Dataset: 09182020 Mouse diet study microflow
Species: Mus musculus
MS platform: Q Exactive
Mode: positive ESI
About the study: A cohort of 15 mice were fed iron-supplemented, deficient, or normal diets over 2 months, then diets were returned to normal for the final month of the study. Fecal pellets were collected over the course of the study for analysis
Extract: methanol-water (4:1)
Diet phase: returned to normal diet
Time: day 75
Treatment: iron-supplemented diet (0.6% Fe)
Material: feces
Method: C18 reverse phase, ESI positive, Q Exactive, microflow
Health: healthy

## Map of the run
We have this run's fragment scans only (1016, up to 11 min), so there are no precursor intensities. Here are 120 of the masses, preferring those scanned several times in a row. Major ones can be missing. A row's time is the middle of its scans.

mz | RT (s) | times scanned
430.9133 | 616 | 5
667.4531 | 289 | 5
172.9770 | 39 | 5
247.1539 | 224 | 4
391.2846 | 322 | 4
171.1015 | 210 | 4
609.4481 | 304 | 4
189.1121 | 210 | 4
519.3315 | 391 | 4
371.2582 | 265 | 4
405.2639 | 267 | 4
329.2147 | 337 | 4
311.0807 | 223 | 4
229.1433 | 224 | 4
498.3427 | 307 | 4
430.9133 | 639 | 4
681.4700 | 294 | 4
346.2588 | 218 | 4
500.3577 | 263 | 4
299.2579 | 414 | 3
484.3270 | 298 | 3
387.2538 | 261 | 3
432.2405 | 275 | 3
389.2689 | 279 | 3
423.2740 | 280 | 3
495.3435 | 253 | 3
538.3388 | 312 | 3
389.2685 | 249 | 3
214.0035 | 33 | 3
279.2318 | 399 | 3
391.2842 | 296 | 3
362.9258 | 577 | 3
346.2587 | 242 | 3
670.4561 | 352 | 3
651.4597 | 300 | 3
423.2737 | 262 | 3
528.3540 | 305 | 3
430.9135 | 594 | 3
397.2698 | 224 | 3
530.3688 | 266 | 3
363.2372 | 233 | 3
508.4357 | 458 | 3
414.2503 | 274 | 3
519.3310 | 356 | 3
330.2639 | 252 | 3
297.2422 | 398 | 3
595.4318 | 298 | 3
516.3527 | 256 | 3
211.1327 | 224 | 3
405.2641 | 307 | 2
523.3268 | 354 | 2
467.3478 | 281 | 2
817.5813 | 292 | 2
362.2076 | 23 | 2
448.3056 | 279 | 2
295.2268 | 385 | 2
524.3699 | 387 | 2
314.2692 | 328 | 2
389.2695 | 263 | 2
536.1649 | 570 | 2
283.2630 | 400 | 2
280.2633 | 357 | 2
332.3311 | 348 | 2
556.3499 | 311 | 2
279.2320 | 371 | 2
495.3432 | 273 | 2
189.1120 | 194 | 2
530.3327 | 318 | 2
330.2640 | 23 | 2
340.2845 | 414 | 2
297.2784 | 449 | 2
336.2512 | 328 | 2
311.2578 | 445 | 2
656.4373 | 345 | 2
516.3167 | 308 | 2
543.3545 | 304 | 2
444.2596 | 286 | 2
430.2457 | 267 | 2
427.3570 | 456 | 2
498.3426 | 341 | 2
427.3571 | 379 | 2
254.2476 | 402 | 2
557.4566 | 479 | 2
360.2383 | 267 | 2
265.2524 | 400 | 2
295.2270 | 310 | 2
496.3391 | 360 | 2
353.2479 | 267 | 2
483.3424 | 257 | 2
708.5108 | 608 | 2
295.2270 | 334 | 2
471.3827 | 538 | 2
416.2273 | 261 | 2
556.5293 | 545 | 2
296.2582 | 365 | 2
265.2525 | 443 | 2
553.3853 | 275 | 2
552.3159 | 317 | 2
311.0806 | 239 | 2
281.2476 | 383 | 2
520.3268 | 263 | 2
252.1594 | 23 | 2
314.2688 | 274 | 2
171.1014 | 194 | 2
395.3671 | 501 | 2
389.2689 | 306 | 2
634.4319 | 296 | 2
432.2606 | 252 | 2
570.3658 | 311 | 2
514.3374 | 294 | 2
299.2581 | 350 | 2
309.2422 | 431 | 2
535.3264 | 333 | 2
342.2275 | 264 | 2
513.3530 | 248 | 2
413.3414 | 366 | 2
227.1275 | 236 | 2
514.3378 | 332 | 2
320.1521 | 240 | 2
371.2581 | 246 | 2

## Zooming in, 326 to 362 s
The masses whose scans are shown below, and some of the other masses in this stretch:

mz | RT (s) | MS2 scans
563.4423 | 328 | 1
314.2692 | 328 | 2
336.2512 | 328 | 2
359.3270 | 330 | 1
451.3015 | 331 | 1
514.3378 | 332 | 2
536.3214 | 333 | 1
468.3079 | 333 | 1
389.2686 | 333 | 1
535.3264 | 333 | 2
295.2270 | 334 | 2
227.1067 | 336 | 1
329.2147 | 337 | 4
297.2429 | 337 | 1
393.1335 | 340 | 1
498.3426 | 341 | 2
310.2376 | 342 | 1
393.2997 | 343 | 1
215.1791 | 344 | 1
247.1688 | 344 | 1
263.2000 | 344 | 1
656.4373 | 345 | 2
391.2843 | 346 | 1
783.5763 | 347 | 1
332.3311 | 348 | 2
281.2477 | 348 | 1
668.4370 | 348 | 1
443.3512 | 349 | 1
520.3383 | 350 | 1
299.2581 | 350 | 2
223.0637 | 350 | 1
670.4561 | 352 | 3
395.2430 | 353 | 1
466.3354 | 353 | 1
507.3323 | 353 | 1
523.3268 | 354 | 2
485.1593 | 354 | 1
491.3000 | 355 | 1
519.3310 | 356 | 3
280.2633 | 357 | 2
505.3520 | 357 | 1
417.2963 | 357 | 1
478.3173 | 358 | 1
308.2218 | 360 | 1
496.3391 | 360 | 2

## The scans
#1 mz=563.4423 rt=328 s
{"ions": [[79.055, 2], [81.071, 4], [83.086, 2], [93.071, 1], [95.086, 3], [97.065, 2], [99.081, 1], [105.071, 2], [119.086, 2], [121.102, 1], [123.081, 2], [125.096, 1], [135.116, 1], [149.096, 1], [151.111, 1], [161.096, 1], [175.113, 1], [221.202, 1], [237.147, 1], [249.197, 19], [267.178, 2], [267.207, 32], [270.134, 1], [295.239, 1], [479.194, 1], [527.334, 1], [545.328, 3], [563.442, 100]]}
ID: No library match. No formula scored well. Fragments with one fitting formula: 123.081 C8H11O+, 119.086 C9H11+, 95.086 C7H11+.

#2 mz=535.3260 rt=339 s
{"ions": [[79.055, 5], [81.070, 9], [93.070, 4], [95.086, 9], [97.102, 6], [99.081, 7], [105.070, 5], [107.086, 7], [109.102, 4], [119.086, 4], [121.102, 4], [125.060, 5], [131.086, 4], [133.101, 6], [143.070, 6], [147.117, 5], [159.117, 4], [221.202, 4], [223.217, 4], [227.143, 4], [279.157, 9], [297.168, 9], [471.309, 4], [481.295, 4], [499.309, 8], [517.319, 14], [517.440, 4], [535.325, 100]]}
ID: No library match. No formula scored well. Losses from the precursor: 3 H2O to 481.295. Fragments with one fitting formula: 159.117 C12H15+, 147.117 C11H15+, 143.070 C7H11O3+, 131.086 C10H11+, 125.060 C7H9O2+, 119.086 C9H11+, 109.102 C8H13+, 107.086 C8H11+, 105.070 C8H9+, 99.081 C6H11O+, 97.102 C7H13+, 95.086 C7H11+, 93.070 C7H9+, 81.070 C6H9+, 79.055 C6H7+.

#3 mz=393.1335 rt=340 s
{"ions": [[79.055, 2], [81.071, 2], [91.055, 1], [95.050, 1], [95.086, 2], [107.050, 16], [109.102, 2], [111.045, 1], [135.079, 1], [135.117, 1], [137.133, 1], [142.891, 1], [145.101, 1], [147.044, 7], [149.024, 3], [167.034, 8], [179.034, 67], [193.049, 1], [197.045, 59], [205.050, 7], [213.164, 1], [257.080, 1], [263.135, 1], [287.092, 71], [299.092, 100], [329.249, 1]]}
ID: Ion C23H21O6+, likely [M+H]+ of C23H20O6; structure open.
Ranked candidates for C23H20O6 [M+H]+:
  17% COc1cc(O)c(Cc2ccccc2O)c(O)c1C(=O)C=Cc1ccc(O)cc1
  14% methylphelligrin A, COc1cc2c(c(O)c1Cc1ccccc1O)C(=O)CC(c1ccc(O)cc1)O2
  11% Methylphelligrin B, COc1cc(O)c2c(c1Cc1ccccc1O)OC(c1ccc(O)cc1)CC2=O
  10% COc1cc(O)c(Cc2ccccc2O)c2c1C(=O)CC(c1ccc(O)cc1)O2 (in silico)
  48% not listed
Fragment ions:
  107.050 C7H7O+
  147.044 C9H7O2+
  167.034 C8H7O4+
  179.034 C9H7O4+
  197.045 C9H9O5+ (loss of C14H12O)
  205.050 C11H9O4+ (loss of C12H12O2)
  287.092 C16H15O5+ (loss of C7H6O)
  299.092 C17H15O5+ (loss of C6H6O)

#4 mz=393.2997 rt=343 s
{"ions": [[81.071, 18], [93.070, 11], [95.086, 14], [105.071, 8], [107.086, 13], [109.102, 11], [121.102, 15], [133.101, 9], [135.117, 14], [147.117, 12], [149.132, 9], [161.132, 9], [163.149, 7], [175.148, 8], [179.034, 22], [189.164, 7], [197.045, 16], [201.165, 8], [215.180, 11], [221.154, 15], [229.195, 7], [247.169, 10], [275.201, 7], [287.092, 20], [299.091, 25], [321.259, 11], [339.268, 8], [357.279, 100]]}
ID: [M+H]+ of C24H40O4; probably Deoxycholic acid, CC(CCC(=O)O)C1CCC2C3CCC4CC(O)CCC4(C)C3CC(O)C12C or a near isomer. Class: Steroids and steroid derivatives.
Ranked candidates for C24H40O4 [M+H]+:
  31% Deoxycholic acid, CC(CCC(=O)O)C1CCC2C3CCC4CC(O)CCC4(C)C3CC(O)C12C
  14% Hyodeoxycholic acid, CC(CCC(=O)O)C1CCC2C3CC(O)C4CC(O)CCC4(C)C3CCC12C
  7% 11beta,12beta-Dihydroxy-5beta-cholan-24-oic Acid, CC(CCC(=O)O)C1CCC2C3CCC4CCCCC4(C)C3C(O)C(O)C12C
  6% CC(CCC(=O)O)C1CCC2C1C(C)CC1C2C(O)CC2CC(O)CCC21C
  6% CC(CCC(=O)O)C1CCC2C3CCC4CC(O)CCC4(C)C3C(O)CC12C
  36% not listed
Fragment ions:
  81.071 C6H9+
  93.070 C7H9+
  95.086 C7H11+
  105.071 C8H9+
  107.086 C8H11+
  109.102 C8H13+
  135.117 C10H15+
  147.117 C11H15+
  149.132 C11H17+
  161.132 C12H17+
  163.149 C12H19+
  175.148 C13H19+
  189.164 C14H21+
  201.165 C15H21+ (loss of C9H20O4)
  215.180 C16H23+ (loss of C8H18O4)
  221.154 C14H21O2+ (loss of C10H20O2)
  229.195 C17H25+ (loss of C7H16O4)
  275.201 C18H27O2+ (loss of C6H14O2)
  321.259 C24H33+
  357.279 C24H37O2+ (loss of 2 H2O)

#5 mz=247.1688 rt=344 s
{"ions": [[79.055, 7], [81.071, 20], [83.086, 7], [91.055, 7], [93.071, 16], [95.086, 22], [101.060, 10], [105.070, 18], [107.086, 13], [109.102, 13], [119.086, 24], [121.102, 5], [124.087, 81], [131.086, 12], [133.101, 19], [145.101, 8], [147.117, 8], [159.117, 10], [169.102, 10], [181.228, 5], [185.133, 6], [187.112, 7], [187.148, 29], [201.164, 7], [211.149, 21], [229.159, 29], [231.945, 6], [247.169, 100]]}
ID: Ion formula C16H23O2+; adduct and structure open.
Fragment ions:
  79.055 C6H7+ (loss of C10H16O2)
  81.071 C6H9+ (loss of C10H14O2)
  83.086 C6H11+ (loss of C10H12O2)
  91.055 C7H7+ (loss of C9H16O2)
  93.071 C7H9+ (loss of C9H14O2)
  95.086 C7H11+ (loss of C9H12O2)
  101.060 C5H9O2+ (loss of C11H14)
  105.070 C8H9+ (loss of C8H14O2)
  107.086 C8H11+ (loss of C8H12O2)
  109.102 C8H13+ (loss of C8H10O2)
  119.086 C9H11+ (loss of C7H12O2)
  131.086 C10H11+ (loss of C6H12O2)
  145.101 C11H13+ (loss of C5H10O2)
  147.117 C11H15+ (loss of C5H8O2)
  159.117 C12H15+ (loss of C4H8O2)
  169.102 C13H13+
  185.133 C14H17+ (loss of C2H6O2)
  187.112 C13H15O+ (loss of C3H8O)
  187.148 C14H19+ (loss of C2H4O2)
  201.164 C15H21+ (loss of CH2O2)
  211.149 C16H19+ (loss of 2 H2O)
  229.159 C16H21O+ (loss of H2O)
  247.169 precursor

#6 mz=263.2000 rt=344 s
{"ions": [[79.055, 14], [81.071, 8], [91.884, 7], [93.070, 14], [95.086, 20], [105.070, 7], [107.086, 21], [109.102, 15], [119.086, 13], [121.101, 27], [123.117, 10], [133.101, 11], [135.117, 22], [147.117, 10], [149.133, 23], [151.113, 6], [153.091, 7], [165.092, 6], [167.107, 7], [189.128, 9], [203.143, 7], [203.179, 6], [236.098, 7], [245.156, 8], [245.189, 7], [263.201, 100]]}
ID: Ion formula C17H27O2+; adduct and structure open.
Fragment ions:
  79.055 C6H7+ (loss of C11H20O2)
  81.071 C6H9+ (loss of C11H18O2)
  93.070 C7H9+ (loss of C10H18O2)
  95.086 C7H11+ (loss of C10H16O2)
  105.070 C8H9+ (loss of C9H18O2)
  107.086 C8H11+ (loss of C9H16O2)
  109.102 C8H13+ (loss of C9H14O2)
  119.086 C9H11+ (loss of C8H16O2)
  123.117 C9H15+ (loss of C8H12O2)
  135.117 C10H15+ (loss of C7H12O2)
  147.117 C11H15+ (loss of C6H12O2)
  149.133 C11H17+ (loss of C6H10O2)
  151.113 C10H15O+ (loss of C7H12O)
  153.091 C9H13O2+ (loss of C8H14)
  165.092 C10H13O2+ (loss of C7H14)
  167.107 C10H15O2+ (loss of C7H12)
  189.128 C13H17O+ (loss of C4H10O)
  203.143 C14H19O+ (loss of C3H8O)
  263.201 precursor

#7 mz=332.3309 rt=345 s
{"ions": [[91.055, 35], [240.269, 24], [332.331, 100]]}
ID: Benzyl-dimethyl-tetradecylammonium, CCCCCCCCCCCCCC[N+](C)(C)Cc1ccccc1 or a close isomer (C23H42N, [M]+). Class: Benzene and substituted derivatives.
Fragment ions:
  91.055 C7H7+
  240.269 C16H34N+ (loss of C7H8)
  332.331 precursor

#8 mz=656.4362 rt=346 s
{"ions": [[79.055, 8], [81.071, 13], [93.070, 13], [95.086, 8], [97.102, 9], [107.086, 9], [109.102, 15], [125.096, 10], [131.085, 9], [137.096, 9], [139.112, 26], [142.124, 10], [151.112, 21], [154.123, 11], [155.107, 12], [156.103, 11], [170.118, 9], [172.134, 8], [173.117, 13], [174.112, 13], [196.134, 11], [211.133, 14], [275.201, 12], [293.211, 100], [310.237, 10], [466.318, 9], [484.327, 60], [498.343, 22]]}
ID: Level 4: C35H61NO10 | [M+H]+.
Fragment ions:
  79.055 C6H7+
  81.071 C6H9+
  93.070 C7H9+
  95.086 C7H11+
  97.102 C7H13+
  107.086 C8H11+
  109.102 C8H13+
  125.096 C8H13O+
  131.085 C10H11+
  137.096 C9H13O+
  139.112 C9H15O+
  142.124 C8H16NO+
  151.112 C10H15O+
  154.123 C9H16NO+
  155.107 C9H15O2+
  156.103 C8H14NO2+
  170.118 C9H16NO2+
  172.134 C9H18NO2+
  173.117 C9H17O3+
  174.112 C8H16NO3+
  196.134 C11H18NO2+
  211.133 C12H19O3+
  275.201 C18H27O2+
  293.211 C18H29O3+
  466.318 C26H44NO6+ (loss of C9H18O4)
  484.327 C26H46NO7+ (loss of C9H16O3)
  498.343 C27H48NO7+ (loss of C8H14O3)

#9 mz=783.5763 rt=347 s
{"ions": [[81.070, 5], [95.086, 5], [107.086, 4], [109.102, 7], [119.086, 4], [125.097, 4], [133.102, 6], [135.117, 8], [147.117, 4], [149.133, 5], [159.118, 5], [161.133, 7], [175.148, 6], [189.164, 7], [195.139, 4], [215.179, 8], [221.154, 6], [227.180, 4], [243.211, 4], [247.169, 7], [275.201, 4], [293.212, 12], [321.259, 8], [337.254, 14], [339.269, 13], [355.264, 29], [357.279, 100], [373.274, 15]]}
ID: Best ion formula, uncertain: C48H79O8+.
Ranked candidates for C48H78O8 [M+H]+:
  8% CC(CCC(=O)O)C1CCC2C3C(O)CC4CC(OC(=O)CCC(C)C5CCC6C7C(O)CC8CC(O)CCC8(C)C7CC(O)C56C)CCC4(C)C3CCC12C
  3% CC(CCC(=O)OC1CCC2(C)C(C1)CC(O)C1C2CC(O)C2(C)C(C(C)CCC(=O)O)CCC12)C1CCC2C3CCC4CC(O)CCC4(C)C3CC(O)C12C
  89% not listed
Fragment ions:
  81.070 C6H9+
  95.086 C7H11+
  107.086 C8H11+
  109.102 C8H13+
  125.097 C8H13O+
  135.117 C10H15+
  147.117 C11H15+
  149.133 C11H17+
  159.118 C12H15+
  161.133 C12H17+
  175.148 C13H19+
  189.164 C14H21+
  215.179 C16H23+
  221.154 C14H21O2+
  227.180 C17H23+
  247.169 C16H23O2+
  275.201 C18H27O2+
  293.212 C18H29O3+
  321.259 C24H33+
  337.254 C24H33O+
  339.269 C24H35O+
  355.264 C24H35O2+
  357.279 C24H37O2+
  373.274 C24H37O3+

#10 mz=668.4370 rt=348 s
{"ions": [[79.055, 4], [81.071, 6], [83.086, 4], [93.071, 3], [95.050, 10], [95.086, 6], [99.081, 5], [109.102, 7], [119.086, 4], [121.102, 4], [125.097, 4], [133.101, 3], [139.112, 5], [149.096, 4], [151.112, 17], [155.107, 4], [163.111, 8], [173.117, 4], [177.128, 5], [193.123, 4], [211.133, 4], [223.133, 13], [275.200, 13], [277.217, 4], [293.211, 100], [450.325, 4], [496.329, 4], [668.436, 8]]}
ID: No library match. No formula scored well. Fragments with one fitting formula: 151.112 C10H15O+, 139.112 C9H15O+, 109.102 C8H13+, 95.086 C7H11+, 95.050 C6H7O+.

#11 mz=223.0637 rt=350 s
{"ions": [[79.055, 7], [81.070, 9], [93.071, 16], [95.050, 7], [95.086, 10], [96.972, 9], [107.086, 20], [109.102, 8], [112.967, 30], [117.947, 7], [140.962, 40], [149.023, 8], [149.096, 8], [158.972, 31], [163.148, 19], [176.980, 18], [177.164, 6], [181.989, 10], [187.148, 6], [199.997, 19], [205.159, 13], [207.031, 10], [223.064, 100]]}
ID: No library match. No formula scored well. Fragments with one fitting formula: 107.086 C8H11+, 95.086 C7H11+, 95.050 C6H7O+, 93.071 C7H9+, 81.070 C6H9+.

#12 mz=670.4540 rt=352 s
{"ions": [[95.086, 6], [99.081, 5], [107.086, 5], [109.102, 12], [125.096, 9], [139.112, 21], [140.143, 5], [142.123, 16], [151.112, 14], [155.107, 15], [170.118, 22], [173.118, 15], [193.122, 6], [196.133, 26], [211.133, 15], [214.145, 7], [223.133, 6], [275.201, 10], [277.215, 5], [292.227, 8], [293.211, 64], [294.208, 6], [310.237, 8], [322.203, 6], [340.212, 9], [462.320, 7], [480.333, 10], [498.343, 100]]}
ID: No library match. Tentative formulas, best first: C36H64NO10+, score 0.51. Under C36H64NO10+: peaks explained: 498.343 C27H48NO7+, 480.333 C27H46NO6+, 340.212 C18H30NO5+, 322.203 C18H28NO4+, 294.208 C17H28NO3+, 293.211 C18H29O3+, 292.227 C18H30NO2+, 275.201 C18H27O2+, 223.133 C13H19O3+, 214.145 C11H20NO3+, 211.133 C12H19O3+, 196.133 C11H18NO2+, 193.122 C12H17O2+, 173.118 C9H17O3+, 170.118 C9H16NO2+, 155.107 C9H15O2+, 151.112 C10H15O+, 142.123 C8H16NO+, 140.143 C9H18N+, 139.112 C9H15O+, 125.096 C8H13O+, 109.102 C8H13+, 107.086 C8H11+, 99.081 C6H11O+, 95.086 C7H11+.

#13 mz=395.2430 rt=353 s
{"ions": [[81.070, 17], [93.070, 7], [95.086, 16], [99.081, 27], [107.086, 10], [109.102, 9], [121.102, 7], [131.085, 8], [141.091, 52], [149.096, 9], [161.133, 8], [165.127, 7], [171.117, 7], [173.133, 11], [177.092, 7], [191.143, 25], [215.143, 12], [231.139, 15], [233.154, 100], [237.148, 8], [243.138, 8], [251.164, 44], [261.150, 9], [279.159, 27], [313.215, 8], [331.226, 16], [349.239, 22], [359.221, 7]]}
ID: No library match. Tentative formulas, best first: C23H31N4O2+, score 0.10. Losses from the precursor: CH2O2 to 349.239. Fragments with one fitting formula: 173.133 C13H17+, 165.127 C11H17O+, 161.133 C12H17+, 149.096 C10H13O+, 109.102 C8H13+, 107.086 C8H11+, 99.081 C6H11O+, 95.086 C7H11+, 93.070 C7H9+, 81.070 C6H9+.

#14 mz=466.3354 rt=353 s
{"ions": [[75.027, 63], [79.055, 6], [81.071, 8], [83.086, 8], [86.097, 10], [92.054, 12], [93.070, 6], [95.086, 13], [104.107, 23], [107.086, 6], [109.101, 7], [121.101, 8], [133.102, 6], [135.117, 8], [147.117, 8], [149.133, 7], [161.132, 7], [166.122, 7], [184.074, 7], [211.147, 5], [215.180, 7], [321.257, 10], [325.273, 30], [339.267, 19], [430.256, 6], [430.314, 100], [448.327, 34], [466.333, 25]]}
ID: Best ion formula, uncertain: C27H48NO3S+. A better scan would help confirm this.
Ranked candidates for C27H47NO3S [M+H]+:
  23% CSCCNC(=O)CCC(C)C1CCC2C3CCC4CC(O)CCC4(C)C3CC(O)C12C
  10% CSCCNC(=O)CCC(C)C1CCC2C3C(O)CC4CC(O)CCC4(C)C3CCC12C
  67% not listed
Fragment ions:
  75.027 C3H7S+
  79.055 C6H7+
  81.071 C6H9+
  83.086 C6H11+
  86.097 C5H12N+
  92.054 C3H10NS+
  93.070 C7H9+
  95.086 C7H11+
  104.107 C5H14NO+
  107.086 C8H11+
  109.101 C8H13+
  135.117 C10H15+
  147.117 C11H15+
  149.133 C11H17+
  161.132 C12H17+
  215.180 C16H23+
  430.314 C27H44NOS+ (loss of 2 H2O)
  448.327 C27H46NO2S+ (loss of H2O)
  466.333 precursor

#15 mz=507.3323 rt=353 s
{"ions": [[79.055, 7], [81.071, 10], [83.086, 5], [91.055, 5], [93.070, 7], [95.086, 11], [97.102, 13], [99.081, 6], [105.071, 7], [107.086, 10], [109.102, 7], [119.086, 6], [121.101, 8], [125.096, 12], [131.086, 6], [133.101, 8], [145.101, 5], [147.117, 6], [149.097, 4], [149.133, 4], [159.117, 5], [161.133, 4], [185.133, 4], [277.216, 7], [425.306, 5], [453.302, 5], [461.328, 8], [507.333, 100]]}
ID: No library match. Tentative formulas, best first: C29H47O7+, score 0.74; C30H43N4O3+, score 0.08. The first would be C29H46O7 as [M+H]+. Under C29H47O7+: fragments: 461.328 C28H45O5+, 453.302 C29H41O4+, 425.306 C28H41O3+, 185.133 C14H17+, 161.133 C12H17+, 159.117 C12H15+, 149.133 C11H17+, 149.097 C10H13O+, 147.117 C11H15+, 145.101 C11H13+, 131.086 C10H11+, 125.096 C8H13O+, 119.086 C9H11+, 109.102 C8H13+, 107.086 C8H11+, 105.071 C8H9+, 99.081 C6H11O+, 97.102 C7H13+, 95.086 C7H11+, 93.070 C7H9+, 91.055 C7H7+, 83.086 C6H11+, 81.071 C6H9+, 79.055 C6H7+. Losses from the precursor: CH2O2 to 461.328, 3 H2O to 453.302.

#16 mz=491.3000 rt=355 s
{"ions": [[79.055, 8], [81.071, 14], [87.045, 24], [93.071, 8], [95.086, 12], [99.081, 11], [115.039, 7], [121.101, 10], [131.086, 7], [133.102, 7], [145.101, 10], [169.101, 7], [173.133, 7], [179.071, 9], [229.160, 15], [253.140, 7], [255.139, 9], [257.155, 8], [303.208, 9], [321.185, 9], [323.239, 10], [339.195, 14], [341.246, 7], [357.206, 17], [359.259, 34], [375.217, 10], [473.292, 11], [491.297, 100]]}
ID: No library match. No formula scored well. Losses from the precursor: H2O to 473.292, C5H8O4 to 359.259. Fragments with one fitting formula: 173.133 C13H17+, 169.101 C13H13+, 145.101 C11H13+, 131.086 C10H11+, 115.039 C5H7O3+, 99.081 C6H11O+, 95.086 C7H11+, 93.071 C7H9+, 87.045 C4H7O2+, 81.071 C6H9+, 79.055 C6H7+.

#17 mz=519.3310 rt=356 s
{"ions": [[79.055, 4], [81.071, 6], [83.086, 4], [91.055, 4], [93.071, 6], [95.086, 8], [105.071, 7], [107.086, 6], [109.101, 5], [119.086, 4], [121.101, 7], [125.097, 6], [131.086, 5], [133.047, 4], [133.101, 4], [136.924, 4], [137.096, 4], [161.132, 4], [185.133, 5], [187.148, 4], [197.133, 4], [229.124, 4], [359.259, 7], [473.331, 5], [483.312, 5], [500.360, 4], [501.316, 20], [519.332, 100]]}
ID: Ion formula C30H47O7+; adduct and structure open.
Ranked candidates for C30H46O7 [M+H]+:
  5% CC1CCC2(C(=O)O)CCC3(C)C(=CCC4C(C)(CC(=O)O)C(C(C)(C)C(=O)O)CCC43C)C2C1(C)O
  4% Corosin, CC1CCC2(C(=O)O)CCC3(C)C(=CCC4C5(C)CC(O)C(O)C(C)(C(=O)O)C5CCC43C)C2C1(C)O
  4% jaligonic acid, CC1(C(=O)O)CCC2(C(=O)O)CCC3(C)C(=CCC4C5(C)CC(O)C(O)C(C)(CO)C5CCC43C)C2C1
  4% CC1(C)CCC2(C(=O)O)CCC3(C)C(=CCC4C5(C)CC(O)C(O)C(C)(C(=O)O)C5CCC43C)C2C1O
  3% CC1(C)CCC2(C(=O)O)CCC3(C)C(=CC(=O)C4C5(C)CC(O)C(O)C(C)(CO)C5CCC43C)C2C1O
  80% not listed
Fragment ions:
  79.055 C6H7+
  81.071 C6H9+
  83.086 C6H11+
  91.055 C7H7+
  93.071 C7H9+
  95.086 C7H11+
  105.071 C8H9+
  107.086 C8H11+
  109.101 C8H13+
  119.086 C9H11+
  125.097 C8H13O+
  131.086 C10H11+
  137.096 C9H13O+
  161.132 C12H17+
  185.133 C14H17+
  187.148 C14H19+
  197.133 C15H17+
  229.124 C15H17O2+
  359.259 C23H35O3+ (loss of C7H12O4)
  483.312 C30H43O5+ (loss of 2 H2O)
  519.332 precursor

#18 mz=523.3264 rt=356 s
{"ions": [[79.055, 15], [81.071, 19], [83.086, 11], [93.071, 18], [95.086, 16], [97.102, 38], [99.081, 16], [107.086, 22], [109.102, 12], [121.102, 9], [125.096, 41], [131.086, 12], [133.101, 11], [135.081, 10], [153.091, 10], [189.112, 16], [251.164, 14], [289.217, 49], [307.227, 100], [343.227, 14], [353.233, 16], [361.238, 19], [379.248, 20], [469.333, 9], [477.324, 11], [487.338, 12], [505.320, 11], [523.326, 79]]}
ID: Best ion formula, uncertain: C29H47O8+.
Fragment ions:
  79.055 C6H7+
  81.071 C6H9+
  83.086 C6H11+
  93.071 C7H9+
  95.086 C7H11+
  97.102 C7H13+
  99.081 C6H11O+
  107.086 C8H11+
  109.102 C8H13+
  125.096 C8H13O+
  131.086 C10H11+
  135.081 C9H11O+
  153.091 C9H13O2+
  189.112 C9H17O4+
  251.164 C15H23O3+
  289.217 C19H29O2+
  307.227 C19H31O3+
  343.227 C22H31O3+ (loss of C7H16O5)
  353.233 C20H33O5+ (loss of C9H14O3)
  361.238 C22H33O4+ (loss of C7H14O4)
  379.248 C22H35O5+ (loss of C7H12O3)
  477.324 C28H45O6+ (loss of CH2O2)
  523.326 precursor

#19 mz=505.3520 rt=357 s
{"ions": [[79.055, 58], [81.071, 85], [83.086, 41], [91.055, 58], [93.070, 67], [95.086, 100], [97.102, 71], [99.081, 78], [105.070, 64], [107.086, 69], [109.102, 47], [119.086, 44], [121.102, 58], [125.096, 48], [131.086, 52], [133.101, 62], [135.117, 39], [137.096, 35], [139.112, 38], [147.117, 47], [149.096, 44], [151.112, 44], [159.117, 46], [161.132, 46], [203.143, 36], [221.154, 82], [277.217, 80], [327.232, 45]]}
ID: Ion formula C30H49O6+; adduct and structure open.
Fragment ions:
  79.055 C6H7+
  81.071 C6H9+
  83.086 C6H11+
  91.055 C7H7+
  93.070 C7H9+
  95.086 C7H11+
  97.102 C7H13+
  99.081 C6H11O+
  105.070 C8H9+
  107.086 C8H11+
  109.102 C8H13+
  119.086 C9H11+
  125.096 C8H13O+
  131.086 C10H11+
  135.117 C10H15+
  137.096 C9H13O+
  139.112 C9H15O+
  147.117 C11H15+
  149.096 C10H13O+
  151.112 C10H15O+
  159.117 C12H15+
  161.132 C12H17+
  203.143 C14H19O+
  221.154 C14H21O2+
  277.217 C18H29O2+
  327.232 C22H31O2+ (loss of C8H18O4)

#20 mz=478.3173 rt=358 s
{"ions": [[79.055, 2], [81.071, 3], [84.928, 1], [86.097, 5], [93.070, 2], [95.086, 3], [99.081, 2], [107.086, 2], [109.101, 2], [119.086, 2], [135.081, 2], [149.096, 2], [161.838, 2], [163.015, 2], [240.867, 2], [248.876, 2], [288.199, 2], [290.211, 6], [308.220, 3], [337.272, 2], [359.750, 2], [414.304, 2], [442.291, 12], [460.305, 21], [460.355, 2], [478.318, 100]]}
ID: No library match. No formula scored well. Fragments with one fitting formula: 149.096 C10H13O+, 135.081 C9H11O+, 119.086 C9H11+, 109.101 C8H13+, 107.086 C8H11+, 99.081 C6H11O+, 95.086 C7H11+, 93.070 C7H9+, 86.097 C5H12N+, 81.071 C6H9+, 79.055 C6H7+. Commonly read as 86.097 (leucine or isoleucine immonium), though other structures fit.

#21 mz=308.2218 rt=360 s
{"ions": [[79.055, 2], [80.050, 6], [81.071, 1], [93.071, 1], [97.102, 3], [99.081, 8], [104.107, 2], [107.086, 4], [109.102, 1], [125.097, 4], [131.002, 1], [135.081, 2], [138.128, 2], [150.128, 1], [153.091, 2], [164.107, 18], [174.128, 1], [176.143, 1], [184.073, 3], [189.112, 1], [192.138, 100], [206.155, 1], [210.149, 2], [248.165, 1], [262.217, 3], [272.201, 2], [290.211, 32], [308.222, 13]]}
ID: Ion C18H30NO3+, likely [M+H]+ of C18H29NO3; structure open.
Ranked candidates for C18H29NO3 [M+H]+:
  18% CCCCCc1ccc(C(=O)CCCCCCCC(=O)O)[nH]1 (in silico)
  82% not listed
Fragment ions:
  80.050 C5H6N+
  99.081 C6H11O+
  107.086 C8H11+
  164.107 C10H14NO+ (loss of C8H16O2)
  192.138 C12H18NO+ (loss of C6H12O2)
  290.211 C18H28NO2+ (loss of H2O)
  308.222 precursor

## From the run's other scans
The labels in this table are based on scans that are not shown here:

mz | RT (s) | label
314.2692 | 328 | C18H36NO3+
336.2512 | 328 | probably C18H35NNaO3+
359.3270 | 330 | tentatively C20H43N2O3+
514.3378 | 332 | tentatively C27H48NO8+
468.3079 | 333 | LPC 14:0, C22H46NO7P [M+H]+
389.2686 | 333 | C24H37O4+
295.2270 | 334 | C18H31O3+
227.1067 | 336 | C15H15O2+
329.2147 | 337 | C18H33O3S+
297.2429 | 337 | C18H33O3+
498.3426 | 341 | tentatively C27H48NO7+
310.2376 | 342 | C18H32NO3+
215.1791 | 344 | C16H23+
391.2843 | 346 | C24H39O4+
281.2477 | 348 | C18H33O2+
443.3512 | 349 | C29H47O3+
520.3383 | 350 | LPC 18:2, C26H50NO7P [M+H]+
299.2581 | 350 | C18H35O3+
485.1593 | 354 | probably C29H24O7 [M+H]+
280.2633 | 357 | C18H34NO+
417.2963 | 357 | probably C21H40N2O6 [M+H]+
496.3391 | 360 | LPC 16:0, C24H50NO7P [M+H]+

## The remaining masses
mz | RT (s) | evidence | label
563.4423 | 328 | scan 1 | unknown
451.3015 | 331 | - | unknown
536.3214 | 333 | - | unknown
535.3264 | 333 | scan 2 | unknown
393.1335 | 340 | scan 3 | probably C23H20O6 [M+H]+
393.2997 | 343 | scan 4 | likely Deoxycholic acid or an isomer, C24H40O4 [M+H]+
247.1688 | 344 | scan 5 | C16H23O2+
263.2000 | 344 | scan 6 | C17H27O2+
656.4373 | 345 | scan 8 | probably C35H61NO10 [M+H]+
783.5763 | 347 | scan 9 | tentatively C48H79O8+
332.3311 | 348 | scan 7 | Benzyl-dimethyl-tetradecylammonium or an isomer, C23H42N [M]+, usually a lab contaminant
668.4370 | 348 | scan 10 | unknown
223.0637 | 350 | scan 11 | unknown
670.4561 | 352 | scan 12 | unknown
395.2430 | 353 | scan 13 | unknown
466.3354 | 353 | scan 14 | tentatively C27H48NO3S+
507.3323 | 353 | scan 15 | unknown
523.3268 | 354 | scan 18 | tentatively C29H47O8+
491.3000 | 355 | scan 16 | unknown
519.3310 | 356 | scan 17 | C30H47O7+
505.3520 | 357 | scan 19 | C30H49O6+
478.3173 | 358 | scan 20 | unknown
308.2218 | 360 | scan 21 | probably C18H29NO3 [M+H]+